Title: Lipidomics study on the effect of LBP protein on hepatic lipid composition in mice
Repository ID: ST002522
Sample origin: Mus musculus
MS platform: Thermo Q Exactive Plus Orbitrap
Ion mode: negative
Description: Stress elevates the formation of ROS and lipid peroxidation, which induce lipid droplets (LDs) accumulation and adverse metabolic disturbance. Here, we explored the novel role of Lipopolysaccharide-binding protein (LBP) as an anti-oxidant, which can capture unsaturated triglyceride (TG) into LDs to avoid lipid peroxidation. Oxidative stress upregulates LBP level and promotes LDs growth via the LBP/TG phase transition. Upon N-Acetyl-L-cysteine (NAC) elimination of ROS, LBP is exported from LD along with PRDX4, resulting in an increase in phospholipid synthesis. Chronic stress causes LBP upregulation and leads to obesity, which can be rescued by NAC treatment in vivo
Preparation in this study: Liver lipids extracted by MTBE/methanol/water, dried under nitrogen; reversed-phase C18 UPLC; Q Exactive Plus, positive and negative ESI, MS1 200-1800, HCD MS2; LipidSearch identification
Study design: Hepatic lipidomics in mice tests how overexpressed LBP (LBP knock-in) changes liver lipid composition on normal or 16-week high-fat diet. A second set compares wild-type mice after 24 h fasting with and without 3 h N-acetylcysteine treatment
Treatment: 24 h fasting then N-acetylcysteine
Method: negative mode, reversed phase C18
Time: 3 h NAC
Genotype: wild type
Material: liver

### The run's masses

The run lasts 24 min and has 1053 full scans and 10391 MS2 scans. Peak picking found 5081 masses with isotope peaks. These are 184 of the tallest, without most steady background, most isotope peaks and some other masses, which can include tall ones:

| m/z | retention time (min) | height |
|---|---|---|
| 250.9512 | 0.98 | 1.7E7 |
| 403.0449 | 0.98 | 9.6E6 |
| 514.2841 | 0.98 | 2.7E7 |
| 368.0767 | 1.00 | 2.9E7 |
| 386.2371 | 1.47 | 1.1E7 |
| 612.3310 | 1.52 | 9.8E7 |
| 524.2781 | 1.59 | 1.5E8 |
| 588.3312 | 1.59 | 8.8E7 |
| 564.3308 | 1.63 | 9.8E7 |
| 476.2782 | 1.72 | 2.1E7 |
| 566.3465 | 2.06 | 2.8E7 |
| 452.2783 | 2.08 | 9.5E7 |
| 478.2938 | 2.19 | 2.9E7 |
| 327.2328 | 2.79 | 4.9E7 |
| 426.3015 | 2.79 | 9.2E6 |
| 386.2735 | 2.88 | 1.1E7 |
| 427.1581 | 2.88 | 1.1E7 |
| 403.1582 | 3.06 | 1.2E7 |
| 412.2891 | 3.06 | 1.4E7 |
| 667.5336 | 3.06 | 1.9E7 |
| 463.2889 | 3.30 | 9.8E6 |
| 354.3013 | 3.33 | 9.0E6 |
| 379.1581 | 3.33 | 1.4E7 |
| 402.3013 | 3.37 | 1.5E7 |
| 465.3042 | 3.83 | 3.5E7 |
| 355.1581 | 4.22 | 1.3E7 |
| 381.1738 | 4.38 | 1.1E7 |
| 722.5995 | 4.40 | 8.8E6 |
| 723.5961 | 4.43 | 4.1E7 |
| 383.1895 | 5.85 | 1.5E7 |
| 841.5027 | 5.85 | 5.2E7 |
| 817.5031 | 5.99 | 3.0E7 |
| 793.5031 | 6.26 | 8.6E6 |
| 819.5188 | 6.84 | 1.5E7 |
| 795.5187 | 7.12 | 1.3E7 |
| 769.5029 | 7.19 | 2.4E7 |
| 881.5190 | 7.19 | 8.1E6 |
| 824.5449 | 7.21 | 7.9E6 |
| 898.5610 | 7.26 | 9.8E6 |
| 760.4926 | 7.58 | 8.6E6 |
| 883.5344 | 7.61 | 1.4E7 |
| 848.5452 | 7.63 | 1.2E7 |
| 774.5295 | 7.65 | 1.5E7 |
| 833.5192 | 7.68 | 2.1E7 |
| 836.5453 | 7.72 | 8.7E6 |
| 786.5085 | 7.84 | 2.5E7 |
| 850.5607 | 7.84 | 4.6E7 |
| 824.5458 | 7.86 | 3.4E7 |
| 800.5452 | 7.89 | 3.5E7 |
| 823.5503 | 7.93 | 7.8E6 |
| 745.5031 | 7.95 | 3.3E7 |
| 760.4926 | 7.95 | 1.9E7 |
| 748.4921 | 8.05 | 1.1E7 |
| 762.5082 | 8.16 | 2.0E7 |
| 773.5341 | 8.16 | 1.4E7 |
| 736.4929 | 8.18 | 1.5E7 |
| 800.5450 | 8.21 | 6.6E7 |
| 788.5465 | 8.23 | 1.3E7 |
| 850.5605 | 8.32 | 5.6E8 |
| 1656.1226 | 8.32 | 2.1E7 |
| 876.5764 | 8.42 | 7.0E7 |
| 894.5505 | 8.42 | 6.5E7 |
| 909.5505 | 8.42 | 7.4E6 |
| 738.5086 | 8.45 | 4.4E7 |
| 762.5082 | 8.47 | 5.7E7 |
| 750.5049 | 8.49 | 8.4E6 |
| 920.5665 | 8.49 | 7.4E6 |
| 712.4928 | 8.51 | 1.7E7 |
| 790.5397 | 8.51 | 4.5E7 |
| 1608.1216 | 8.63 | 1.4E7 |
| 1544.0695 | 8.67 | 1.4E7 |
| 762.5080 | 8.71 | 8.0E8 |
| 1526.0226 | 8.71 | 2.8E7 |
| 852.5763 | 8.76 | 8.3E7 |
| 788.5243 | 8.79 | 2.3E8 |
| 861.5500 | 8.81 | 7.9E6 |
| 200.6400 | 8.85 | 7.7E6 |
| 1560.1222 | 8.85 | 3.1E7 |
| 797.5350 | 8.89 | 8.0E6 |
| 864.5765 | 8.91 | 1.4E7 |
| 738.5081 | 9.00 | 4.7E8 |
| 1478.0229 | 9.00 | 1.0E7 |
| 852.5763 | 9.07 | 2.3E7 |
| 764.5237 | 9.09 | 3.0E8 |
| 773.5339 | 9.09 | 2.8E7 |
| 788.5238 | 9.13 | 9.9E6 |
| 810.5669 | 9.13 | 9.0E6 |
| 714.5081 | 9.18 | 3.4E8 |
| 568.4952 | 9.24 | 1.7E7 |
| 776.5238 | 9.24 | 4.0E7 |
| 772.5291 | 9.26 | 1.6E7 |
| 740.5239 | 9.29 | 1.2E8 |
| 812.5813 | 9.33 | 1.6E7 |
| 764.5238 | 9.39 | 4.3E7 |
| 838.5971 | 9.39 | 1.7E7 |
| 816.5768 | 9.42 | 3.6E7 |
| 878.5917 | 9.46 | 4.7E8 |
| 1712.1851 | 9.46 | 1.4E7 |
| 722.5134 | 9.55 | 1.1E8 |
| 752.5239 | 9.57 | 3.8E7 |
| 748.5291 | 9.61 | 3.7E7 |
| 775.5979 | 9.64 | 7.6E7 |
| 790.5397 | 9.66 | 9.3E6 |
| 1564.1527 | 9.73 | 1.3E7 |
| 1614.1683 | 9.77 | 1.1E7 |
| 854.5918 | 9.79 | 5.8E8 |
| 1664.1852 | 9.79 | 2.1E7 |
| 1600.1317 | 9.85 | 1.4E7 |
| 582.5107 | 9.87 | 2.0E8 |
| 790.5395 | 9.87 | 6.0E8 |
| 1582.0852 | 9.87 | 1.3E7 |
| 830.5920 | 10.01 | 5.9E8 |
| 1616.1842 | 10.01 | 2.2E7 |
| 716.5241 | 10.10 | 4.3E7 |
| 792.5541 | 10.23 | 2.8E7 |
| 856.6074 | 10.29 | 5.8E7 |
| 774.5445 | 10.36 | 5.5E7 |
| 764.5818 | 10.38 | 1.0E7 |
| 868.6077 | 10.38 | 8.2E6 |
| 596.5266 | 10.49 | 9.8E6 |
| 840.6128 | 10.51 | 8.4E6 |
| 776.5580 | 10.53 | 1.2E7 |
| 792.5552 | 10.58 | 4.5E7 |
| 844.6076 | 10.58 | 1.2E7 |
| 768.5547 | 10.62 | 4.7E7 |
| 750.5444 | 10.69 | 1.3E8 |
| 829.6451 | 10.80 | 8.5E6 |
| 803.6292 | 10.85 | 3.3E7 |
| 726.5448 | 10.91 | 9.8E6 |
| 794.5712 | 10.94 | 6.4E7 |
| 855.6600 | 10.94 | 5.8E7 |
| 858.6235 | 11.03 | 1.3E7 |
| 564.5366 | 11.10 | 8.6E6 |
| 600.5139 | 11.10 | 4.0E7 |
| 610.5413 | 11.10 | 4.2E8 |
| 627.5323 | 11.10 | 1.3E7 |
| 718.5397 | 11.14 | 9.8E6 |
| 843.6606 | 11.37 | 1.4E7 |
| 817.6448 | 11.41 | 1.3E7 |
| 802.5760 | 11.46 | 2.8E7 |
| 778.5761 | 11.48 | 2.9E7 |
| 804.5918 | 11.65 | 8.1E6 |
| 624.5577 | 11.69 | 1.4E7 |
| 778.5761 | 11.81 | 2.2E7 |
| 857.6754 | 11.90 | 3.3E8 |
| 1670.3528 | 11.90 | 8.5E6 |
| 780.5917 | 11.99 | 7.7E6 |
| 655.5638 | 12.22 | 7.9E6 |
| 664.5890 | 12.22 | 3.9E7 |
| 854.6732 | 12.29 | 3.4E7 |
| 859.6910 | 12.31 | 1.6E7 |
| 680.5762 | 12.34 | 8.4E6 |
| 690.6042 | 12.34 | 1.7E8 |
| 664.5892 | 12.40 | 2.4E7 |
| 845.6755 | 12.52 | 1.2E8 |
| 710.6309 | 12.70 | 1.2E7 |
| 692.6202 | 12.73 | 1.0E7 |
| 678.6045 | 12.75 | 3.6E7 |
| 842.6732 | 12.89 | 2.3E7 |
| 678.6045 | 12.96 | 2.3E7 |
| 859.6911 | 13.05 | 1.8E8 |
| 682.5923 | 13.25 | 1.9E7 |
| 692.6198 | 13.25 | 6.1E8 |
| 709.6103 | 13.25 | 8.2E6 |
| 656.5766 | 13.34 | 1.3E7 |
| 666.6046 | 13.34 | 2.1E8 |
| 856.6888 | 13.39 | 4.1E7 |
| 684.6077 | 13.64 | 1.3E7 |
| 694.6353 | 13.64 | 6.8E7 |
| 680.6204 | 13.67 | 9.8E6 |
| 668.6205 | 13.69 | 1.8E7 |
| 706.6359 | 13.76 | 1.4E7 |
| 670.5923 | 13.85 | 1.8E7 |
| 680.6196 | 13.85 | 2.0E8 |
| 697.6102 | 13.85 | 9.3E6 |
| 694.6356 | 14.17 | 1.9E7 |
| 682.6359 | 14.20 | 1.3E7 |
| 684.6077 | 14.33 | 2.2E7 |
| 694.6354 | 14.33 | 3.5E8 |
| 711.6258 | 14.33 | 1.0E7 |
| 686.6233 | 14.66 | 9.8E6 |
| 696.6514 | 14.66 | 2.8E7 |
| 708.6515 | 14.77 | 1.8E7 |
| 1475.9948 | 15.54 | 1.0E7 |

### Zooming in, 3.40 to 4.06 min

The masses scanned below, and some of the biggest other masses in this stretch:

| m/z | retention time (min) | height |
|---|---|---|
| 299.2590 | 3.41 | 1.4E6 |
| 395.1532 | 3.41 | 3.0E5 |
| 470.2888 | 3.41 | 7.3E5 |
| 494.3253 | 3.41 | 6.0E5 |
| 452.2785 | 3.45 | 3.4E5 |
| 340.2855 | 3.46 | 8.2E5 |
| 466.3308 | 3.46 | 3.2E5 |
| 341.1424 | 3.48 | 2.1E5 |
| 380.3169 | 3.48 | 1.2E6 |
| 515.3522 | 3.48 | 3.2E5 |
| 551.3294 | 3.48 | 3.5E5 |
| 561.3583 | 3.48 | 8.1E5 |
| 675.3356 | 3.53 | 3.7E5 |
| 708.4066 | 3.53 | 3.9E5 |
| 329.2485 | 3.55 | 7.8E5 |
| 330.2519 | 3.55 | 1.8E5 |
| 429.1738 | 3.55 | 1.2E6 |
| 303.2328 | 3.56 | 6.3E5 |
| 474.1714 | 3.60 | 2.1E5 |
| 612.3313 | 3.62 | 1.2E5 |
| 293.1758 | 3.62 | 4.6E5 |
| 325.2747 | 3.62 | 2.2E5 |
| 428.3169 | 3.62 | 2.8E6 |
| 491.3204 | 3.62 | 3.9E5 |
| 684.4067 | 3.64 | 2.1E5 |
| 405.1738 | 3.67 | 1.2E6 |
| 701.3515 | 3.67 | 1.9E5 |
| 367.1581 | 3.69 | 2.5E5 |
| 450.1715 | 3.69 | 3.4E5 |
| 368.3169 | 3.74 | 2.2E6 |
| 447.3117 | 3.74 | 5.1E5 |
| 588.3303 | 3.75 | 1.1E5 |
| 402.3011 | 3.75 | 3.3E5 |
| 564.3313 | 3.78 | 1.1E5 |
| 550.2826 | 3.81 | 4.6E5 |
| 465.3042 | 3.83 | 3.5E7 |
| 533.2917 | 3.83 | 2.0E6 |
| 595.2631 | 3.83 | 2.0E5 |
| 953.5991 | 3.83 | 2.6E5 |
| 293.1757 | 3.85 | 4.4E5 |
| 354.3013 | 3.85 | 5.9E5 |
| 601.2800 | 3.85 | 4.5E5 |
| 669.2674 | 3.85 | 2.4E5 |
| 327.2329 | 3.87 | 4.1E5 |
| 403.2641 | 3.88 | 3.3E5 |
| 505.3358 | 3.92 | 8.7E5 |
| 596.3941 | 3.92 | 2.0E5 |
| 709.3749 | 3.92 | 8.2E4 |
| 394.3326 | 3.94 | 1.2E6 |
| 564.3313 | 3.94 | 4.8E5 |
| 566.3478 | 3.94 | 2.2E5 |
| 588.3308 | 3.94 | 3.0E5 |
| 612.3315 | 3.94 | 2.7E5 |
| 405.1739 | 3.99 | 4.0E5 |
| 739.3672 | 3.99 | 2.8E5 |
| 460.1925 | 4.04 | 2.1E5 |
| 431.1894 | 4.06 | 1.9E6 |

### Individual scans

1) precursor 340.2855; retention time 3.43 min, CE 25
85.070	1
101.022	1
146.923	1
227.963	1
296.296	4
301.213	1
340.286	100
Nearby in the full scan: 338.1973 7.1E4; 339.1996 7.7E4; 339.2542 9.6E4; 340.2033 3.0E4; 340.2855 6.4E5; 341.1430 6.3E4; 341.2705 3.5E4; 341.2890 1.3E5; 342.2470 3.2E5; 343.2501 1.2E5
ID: C20H38NO3-; most likely C20H39NO3 as [M-H]-. No structure assigned.

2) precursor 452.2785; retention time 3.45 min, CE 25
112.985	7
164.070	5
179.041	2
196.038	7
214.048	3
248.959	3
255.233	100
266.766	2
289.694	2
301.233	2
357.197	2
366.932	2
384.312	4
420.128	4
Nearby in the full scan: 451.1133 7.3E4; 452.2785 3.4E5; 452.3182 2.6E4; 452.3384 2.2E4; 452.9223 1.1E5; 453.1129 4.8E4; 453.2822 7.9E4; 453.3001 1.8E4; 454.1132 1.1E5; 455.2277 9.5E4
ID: LPE 16:0, C21H44NO7P, [M-H]-; lysophosphatidylethanolamine by its class-specific fragments.
Fragment ions: 255.233 = C16H31O2- | 196.038 = C5H11NO5P-

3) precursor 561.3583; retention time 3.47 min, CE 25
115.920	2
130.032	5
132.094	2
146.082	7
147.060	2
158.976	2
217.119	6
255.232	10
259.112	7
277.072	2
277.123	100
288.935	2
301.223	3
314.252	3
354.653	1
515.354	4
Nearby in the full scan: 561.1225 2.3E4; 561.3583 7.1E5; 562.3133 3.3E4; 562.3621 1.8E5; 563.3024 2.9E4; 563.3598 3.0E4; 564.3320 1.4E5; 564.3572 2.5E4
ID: Composition C28H53N2O7S-; not identified further. Estimated probability 0.91.
Fragment ions: 255.232 = C16H31O2- | 217.119 = C9H17N2O4- | 146.082 = C6H12NO3- | 130.032 = C5H8NOS-

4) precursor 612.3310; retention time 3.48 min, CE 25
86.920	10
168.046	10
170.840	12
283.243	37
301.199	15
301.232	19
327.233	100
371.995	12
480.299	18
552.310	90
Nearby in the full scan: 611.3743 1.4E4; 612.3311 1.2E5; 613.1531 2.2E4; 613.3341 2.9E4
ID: Level 3: LPC 22:6 | C30H50NO7P | [M+HCOO]-.
Fragment ions: 552.310 = C29H47NO7P- (loss of C2H4O2) | 327.233 = C22H31O2- | 283.243 = C21H31- | 168.046 = C11H6NO-

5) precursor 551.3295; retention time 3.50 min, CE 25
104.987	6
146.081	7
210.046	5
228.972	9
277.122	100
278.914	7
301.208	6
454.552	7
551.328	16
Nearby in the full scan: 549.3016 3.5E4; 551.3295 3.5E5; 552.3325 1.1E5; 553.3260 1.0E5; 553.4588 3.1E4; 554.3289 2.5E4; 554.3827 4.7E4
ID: Appears at about the same time as scan 3, and together they fit one molecule, C27H52N2O5S, as [M+HCOO]- there and [M+Cl]- here. That would make the ion C27H52ClN2O5S-.
Candidates for C27H52N2O5S [M+Cl]-, with the chance of each: CCCCCCCCCCCCCCCC(=O)SCCNC(=O)CCNC(=O)C(O)C(C)(C)CO (in silico) 0.15 | not listed 0.85
Fragment ions: 551.328 = C27H52ClN2O5S- (precursor) | 228.972 = C9H6ClO3S-

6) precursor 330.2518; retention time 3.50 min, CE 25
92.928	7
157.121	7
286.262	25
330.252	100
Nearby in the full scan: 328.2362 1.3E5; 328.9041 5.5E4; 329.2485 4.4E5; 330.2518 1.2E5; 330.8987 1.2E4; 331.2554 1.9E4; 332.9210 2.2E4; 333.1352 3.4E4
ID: Composition C22H33O2-; not identified further. What was isolated is the M+1 isotope of that ion.

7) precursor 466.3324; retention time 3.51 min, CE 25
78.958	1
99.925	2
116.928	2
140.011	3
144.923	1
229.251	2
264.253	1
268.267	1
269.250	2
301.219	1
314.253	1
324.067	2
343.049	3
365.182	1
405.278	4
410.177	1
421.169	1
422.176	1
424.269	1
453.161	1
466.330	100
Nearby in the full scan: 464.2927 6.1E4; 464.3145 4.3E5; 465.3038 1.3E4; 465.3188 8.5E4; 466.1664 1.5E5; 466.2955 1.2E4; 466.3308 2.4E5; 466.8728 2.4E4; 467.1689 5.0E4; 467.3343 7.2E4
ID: Ion formula probably C23H49NO6P-. A better scan would help confirm this.

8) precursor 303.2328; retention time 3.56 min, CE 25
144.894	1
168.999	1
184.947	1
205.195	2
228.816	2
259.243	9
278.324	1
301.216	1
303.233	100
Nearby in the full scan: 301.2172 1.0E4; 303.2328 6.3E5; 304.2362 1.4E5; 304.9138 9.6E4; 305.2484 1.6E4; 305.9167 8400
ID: [M-H]- of FA 20:4, C20H32O2. Estimated probability 0.90.
Fragment ions: 303.233 = C20H31O2- (precursor) | 259.243 = C19H31- (loss of CO2) | 205.195 = C15H25- (loss of C5H6O2)

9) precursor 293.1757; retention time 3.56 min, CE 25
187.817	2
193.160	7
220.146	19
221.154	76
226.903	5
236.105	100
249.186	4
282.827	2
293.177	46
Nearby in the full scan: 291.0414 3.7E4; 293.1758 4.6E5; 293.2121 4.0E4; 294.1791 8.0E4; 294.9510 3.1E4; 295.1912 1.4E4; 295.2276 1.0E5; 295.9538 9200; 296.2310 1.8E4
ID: Composition C17H25O4-; not identified further. Estimated probability 1.00.
Fragment ions: 293.177 = C17H25O4- (precursor) | 249.186 = C16H25O2- (loss of CO2) | 236.105 = C13H16O4-• | 221.154 = C14H21O2- (loss of C3H4O2) | 220.146 = C14H20O2-• | 193.160 = C13H21O-

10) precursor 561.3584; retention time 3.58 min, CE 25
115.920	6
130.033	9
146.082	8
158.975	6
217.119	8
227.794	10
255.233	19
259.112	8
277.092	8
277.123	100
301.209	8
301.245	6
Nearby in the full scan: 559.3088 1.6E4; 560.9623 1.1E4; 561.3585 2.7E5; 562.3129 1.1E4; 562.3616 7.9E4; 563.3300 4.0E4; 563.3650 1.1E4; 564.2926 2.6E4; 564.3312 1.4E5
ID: Comes out with scan 5, and together they fit one molecule, C27H52N2O5S, as [M+Cl]- there and [M+HCOO]- here. That would make the ion C28H53N2O7S-.
Fragment ions: 255.233 = C16H31O2- | 217.119 = C9H17N2O4- | 158.975 = C5H3O4S- | 146.082 = C6H12NO3- | 130.033 = C5H8NOS-

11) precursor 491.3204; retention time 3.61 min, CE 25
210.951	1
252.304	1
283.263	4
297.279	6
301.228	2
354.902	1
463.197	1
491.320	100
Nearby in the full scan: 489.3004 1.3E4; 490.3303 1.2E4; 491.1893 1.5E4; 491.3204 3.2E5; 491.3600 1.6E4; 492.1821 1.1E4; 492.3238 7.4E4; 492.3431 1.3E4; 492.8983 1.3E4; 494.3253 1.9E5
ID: Not annotated.

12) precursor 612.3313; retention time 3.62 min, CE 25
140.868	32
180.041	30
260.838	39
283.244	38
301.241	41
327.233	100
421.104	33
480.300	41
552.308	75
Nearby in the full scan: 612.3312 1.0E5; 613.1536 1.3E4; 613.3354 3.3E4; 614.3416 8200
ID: [M+HCOO]- of LPC 22:6, C30H50NO7P (rule-based lipid annotation).
Fragment ions: 552.308 = C29H47NO7P- (loss of C2H4O2) | 480.300 = C27H45O5P-• | 327.233 = C22H31O2- | 301.241 = C20H31NO-•

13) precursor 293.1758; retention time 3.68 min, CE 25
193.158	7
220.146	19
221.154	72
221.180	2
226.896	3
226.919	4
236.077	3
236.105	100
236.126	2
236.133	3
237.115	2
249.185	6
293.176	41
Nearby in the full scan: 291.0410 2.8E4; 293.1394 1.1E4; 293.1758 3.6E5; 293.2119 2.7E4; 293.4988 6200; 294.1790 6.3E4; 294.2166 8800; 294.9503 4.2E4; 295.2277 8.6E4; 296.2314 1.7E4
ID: Composition C17H25O4-; not identified further. Estimated probability 1.00.
Fragment ions: 293.176 = C17H25O4- (precursor) | 249.185 = C16H25O2- (loss of CO2) | 236.105 = C13H16O4-• | 221.154 = C14H21O2- (loss of C3H4O2) | 220.146 = C14H20O2-•

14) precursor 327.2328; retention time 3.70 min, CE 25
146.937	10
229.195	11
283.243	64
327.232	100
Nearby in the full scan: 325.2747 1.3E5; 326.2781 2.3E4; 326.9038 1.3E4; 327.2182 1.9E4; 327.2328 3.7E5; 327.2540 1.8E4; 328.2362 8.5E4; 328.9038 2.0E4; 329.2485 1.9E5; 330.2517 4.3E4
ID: Composition C22H31O2-; not identified further. May be an in-source fragment. Estimated probability 1.00.
Fragment ions: 327.232 = C22H31O2- (precursor) | 283.243 = C21H31- (loss of CO2)

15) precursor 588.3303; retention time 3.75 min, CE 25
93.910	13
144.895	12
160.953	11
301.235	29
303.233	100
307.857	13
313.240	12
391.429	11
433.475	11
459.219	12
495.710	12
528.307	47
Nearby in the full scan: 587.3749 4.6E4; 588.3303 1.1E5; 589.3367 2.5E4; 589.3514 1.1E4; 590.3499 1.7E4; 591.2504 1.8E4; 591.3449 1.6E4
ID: Level 3: LPC 20:4 | C28H50NO7P | [M+HCOO]-.
Fragment ions: 528.307 = C27H47NO7P- (loss of C2H4O2) | 313.240 = C21H31NO-• | 303.233 = C20H31O2-

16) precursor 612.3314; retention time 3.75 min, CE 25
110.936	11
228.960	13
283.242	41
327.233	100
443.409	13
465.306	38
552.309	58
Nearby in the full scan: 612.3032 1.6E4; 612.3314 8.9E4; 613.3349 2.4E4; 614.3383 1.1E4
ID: lysophosphatidylcholine; LPC 22:6; C30H50NO7P; [M+HCOO]-.
Fragment ions: 552.309 = C29H47NO7P- (loss of C2H4O2) | 327.233 = C22H31O2- | 283.242 = C21H31-

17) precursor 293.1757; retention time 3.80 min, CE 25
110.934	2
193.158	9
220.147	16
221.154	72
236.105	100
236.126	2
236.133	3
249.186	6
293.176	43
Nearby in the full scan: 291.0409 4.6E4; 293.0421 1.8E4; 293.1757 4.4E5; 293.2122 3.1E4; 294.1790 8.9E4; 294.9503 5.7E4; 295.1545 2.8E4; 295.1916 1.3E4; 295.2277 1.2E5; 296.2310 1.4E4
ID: C17H25O4-; most likely C17H26O4 as [M-H]-. No structure assigned. Estimated probability 0.98.
Candidates for C17H26O4 [M-H]-, with the chance of each: CC(C)(C)C1=CC(O)(CCC(=O)O)C=C(C(C)(C)C)C1=O 0.37 | CCOC(=O)C1=CC(O)(C(C)(C)C)C(=O)C(C(C)(C)C)=C1 0.04 | (3,5-ditert-butyl-4-hydroxyphenyl) 3-hydroxypropanoate, CC(C)(C)c1cc(OC(=O)CCO)cc(C(C)(C)C)c1O 0.04 | not listed 0.55
Fragment ions: 293.176 = C17H25O4- (precursor) | 249.186 = C16H25O2- (loss of CO2) | 236.105 = C13H16O4-• | 221.154 = C14H21O2- (loss of C3H4O2) | 220.147 = C14H20O2-•

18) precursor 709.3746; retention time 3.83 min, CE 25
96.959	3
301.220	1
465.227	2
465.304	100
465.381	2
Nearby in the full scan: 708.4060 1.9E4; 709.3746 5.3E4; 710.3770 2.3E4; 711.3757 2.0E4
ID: Ranked ion formulas (unconfirmed): C36H57N2O10S-, score 0.15.

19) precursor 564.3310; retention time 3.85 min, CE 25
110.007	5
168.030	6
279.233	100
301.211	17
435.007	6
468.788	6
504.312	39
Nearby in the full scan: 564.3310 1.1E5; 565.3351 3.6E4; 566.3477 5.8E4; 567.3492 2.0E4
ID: Level 3: LPC 18:2 | C26H50NO7P | [M+HCOO]-.
Fragment ions: 279.233 = C18H31O2- | 168.030 = C7H6NO4-

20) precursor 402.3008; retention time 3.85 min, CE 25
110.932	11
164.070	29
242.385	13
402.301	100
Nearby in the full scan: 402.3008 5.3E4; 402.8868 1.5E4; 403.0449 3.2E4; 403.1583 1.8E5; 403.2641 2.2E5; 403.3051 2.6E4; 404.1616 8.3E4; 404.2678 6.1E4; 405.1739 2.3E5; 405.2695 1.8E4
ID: Ion formula probably C25H40NO3-. A better scan would help confirm this.

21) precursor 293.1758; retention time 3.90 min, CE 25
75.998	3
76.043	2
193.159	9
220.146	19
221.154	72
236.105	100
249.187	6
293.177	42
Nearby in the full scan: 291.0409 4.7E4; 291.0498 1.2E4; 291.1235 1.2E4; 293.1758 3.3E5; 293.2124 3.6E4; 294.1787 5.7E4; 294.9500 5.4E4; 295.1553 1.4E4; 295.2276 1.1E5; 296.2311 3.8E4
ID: Composition C17H25O4-; not identified further. Estimated probability 1.00.
Fragment ions: 293.177 = C17H25O4- (precursor) | 249.187 = C16H25O2- (loss of CO2) | 236.105 = C13H16O4-• | 221.154 = C14H21O2- (loss of C3H4O2) | 220.146 = C14H20O2-• | 193.159 = C13H21O-

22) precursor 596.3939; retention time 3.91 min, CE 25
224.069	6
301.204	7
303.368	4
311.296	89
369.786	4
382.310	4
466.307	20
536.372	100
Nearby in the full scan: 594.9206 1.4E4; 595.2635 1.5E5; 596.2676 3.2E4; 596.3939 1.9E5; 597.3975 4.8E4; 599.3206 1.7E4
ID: Level 3: LPC 20:0 | C28H58NO7P | [M+HCOO]-.
Fragment ions: 536.372 = C27H55NO7P- (loss of C2H4O2) | 311.296 = C20H39O2- | 224.069 = C7H15NO5P-

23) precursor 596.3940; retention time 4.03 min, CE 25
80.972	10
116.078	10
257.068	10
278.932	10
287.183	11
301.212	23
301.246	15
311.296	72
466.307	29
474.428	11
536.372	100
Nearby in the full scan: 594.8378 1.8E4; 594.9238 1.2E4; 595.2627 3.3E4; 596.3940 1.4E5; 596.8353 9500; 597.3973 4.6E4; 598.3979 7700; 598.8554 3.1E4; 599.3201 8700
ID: LPC 20:0, C28H58NO7P, [M+HCOO]-; lysophosphatidylcholine by its class-specific fragments. Branching and the place of the chain on the backbone are not determined.
Fragment ions: 536.372 = C27H55NO7P- (loss of C2H4O2) | 311.296 = C20H39O2-

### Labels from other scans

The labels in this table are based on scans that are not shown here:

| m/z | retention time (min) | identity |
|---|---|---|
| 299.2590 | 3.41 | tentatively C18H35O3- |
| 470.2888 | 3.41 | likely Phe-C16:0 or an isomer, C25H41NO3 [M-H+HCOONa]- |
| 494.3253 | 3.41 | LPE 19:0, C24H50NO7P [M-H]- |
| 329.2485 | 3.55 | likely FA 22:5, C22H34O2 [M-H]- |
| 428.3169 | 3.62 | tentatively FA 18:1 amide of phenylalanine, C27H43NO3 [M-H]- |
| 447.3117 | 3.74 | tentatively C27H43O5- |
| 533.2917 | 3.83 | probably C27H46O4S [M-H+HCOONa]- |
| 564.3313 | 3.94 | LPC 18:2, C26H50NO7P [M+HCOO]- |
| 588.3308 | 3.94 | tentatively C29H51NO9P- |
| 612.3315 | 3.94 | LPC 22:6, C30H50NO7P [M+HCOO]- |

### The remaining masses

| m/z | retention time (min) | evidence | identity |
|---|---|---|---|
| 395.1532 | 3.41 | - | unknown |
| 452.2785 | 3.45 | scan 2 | LPE 16:0, C21H44NO7P [M-H]- |
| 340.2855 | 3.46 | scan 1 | probably C20H39NO3 [M-H]- |
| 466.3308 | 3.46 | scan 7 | tentatively C23H49NO6P- |
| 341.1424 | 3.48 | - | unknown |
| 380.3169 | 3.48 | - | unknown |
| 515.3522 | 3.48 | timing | probably [M-H]- of the molecule that gives 551.3294 (C27H52N2O5S) |
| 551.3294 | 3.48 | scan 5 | probably C27H52N2O5S [M+Cl]- |
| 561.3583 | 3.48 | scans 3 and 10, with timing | probably [M+HCOO]- of the molecule that gives 551.3294 (C27H52N2O5S) |
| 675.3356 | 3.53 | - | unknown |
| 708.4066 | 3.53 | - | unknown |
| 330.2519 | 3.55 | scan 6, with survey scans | probably an isotope peak of 329.2485 |
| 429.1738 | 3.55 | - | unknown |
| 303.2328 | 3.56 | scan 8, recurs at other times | FA 20:4, C20H32O2 [M-H]- (perhaps background, or a peak's tail) |
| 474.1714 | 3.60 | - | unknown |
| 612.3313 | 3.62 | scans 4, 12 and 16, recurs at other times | LPC 22:6, C30H50NO7P [M+HCOO]- (perhaps background, or a peak's tail) |
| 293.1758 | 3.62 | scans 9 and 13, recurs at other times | C17H25O4- (perhaps background, or a peak's tail) |
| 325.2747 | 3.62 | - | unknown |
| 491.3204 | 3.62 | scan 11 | unknown |
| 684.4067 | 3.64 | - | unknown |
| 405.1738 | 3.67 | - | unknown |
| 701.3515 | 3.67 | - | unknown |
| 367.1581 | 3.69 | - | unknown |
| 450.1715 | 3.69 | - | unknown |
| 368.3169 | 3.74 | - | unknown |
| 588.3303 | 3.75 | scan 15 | LPC 20:4, C28H50NO7P [M+HCOO]- |
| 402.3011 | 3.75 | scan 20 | tentatively C25H40NO3- |
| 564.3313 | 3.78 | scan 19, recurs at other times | LPC 18:2, C26H50NO7P [M+HCOO]- (perhaps background, or a peak's tail) |
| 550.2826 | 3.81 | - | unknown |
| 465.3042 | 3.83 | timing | probably [M-H]- of the molecule that gives 533.2917 (C27H46O4S) |
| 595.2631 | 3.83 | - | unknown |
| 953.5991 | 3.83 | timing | probably [2M+Na-2H]- of the molecule that gives 533.2917 (C27H46O4S) |
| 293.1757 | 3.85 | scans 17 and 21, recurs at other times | probably C17H26O4 [M-H]- (perhaps background, or a peak's tail) |
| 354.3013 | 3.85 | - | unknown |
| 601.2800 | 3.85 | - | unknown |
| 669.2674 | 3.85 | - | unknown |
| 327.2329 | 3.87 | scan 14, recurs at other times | C22H31O2- (perhaps background, or a peak's tail) |
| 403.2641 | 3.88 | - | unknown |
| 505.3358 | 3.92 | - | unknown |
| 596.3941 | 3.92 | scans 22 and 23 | LPC 20:0, C28H58NO7P [M+HCOO]- |
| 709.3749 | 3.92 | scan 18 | unknown |
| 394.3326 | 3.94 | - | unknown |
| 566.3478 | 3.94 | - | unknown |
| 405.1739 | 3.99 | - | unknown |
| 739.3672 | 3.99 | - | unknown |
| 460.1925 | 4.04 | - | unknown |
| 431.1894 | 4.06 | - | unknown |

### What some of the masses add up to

- At 3.48 min, 3 masses probably come from one molecule, C27H52N2O5S: 551.3294 [M+Cl]-, 515.3522 [M-H]- and 561.3583 [M+HCOO]-.
- At 3.83 min, 3 masses probably come from one molecule, C27H46O4S: 533.2917 [M-H+HCOONa]-, 465.3042 [M-H]- and 953.5991 [2M+Na-2H]-.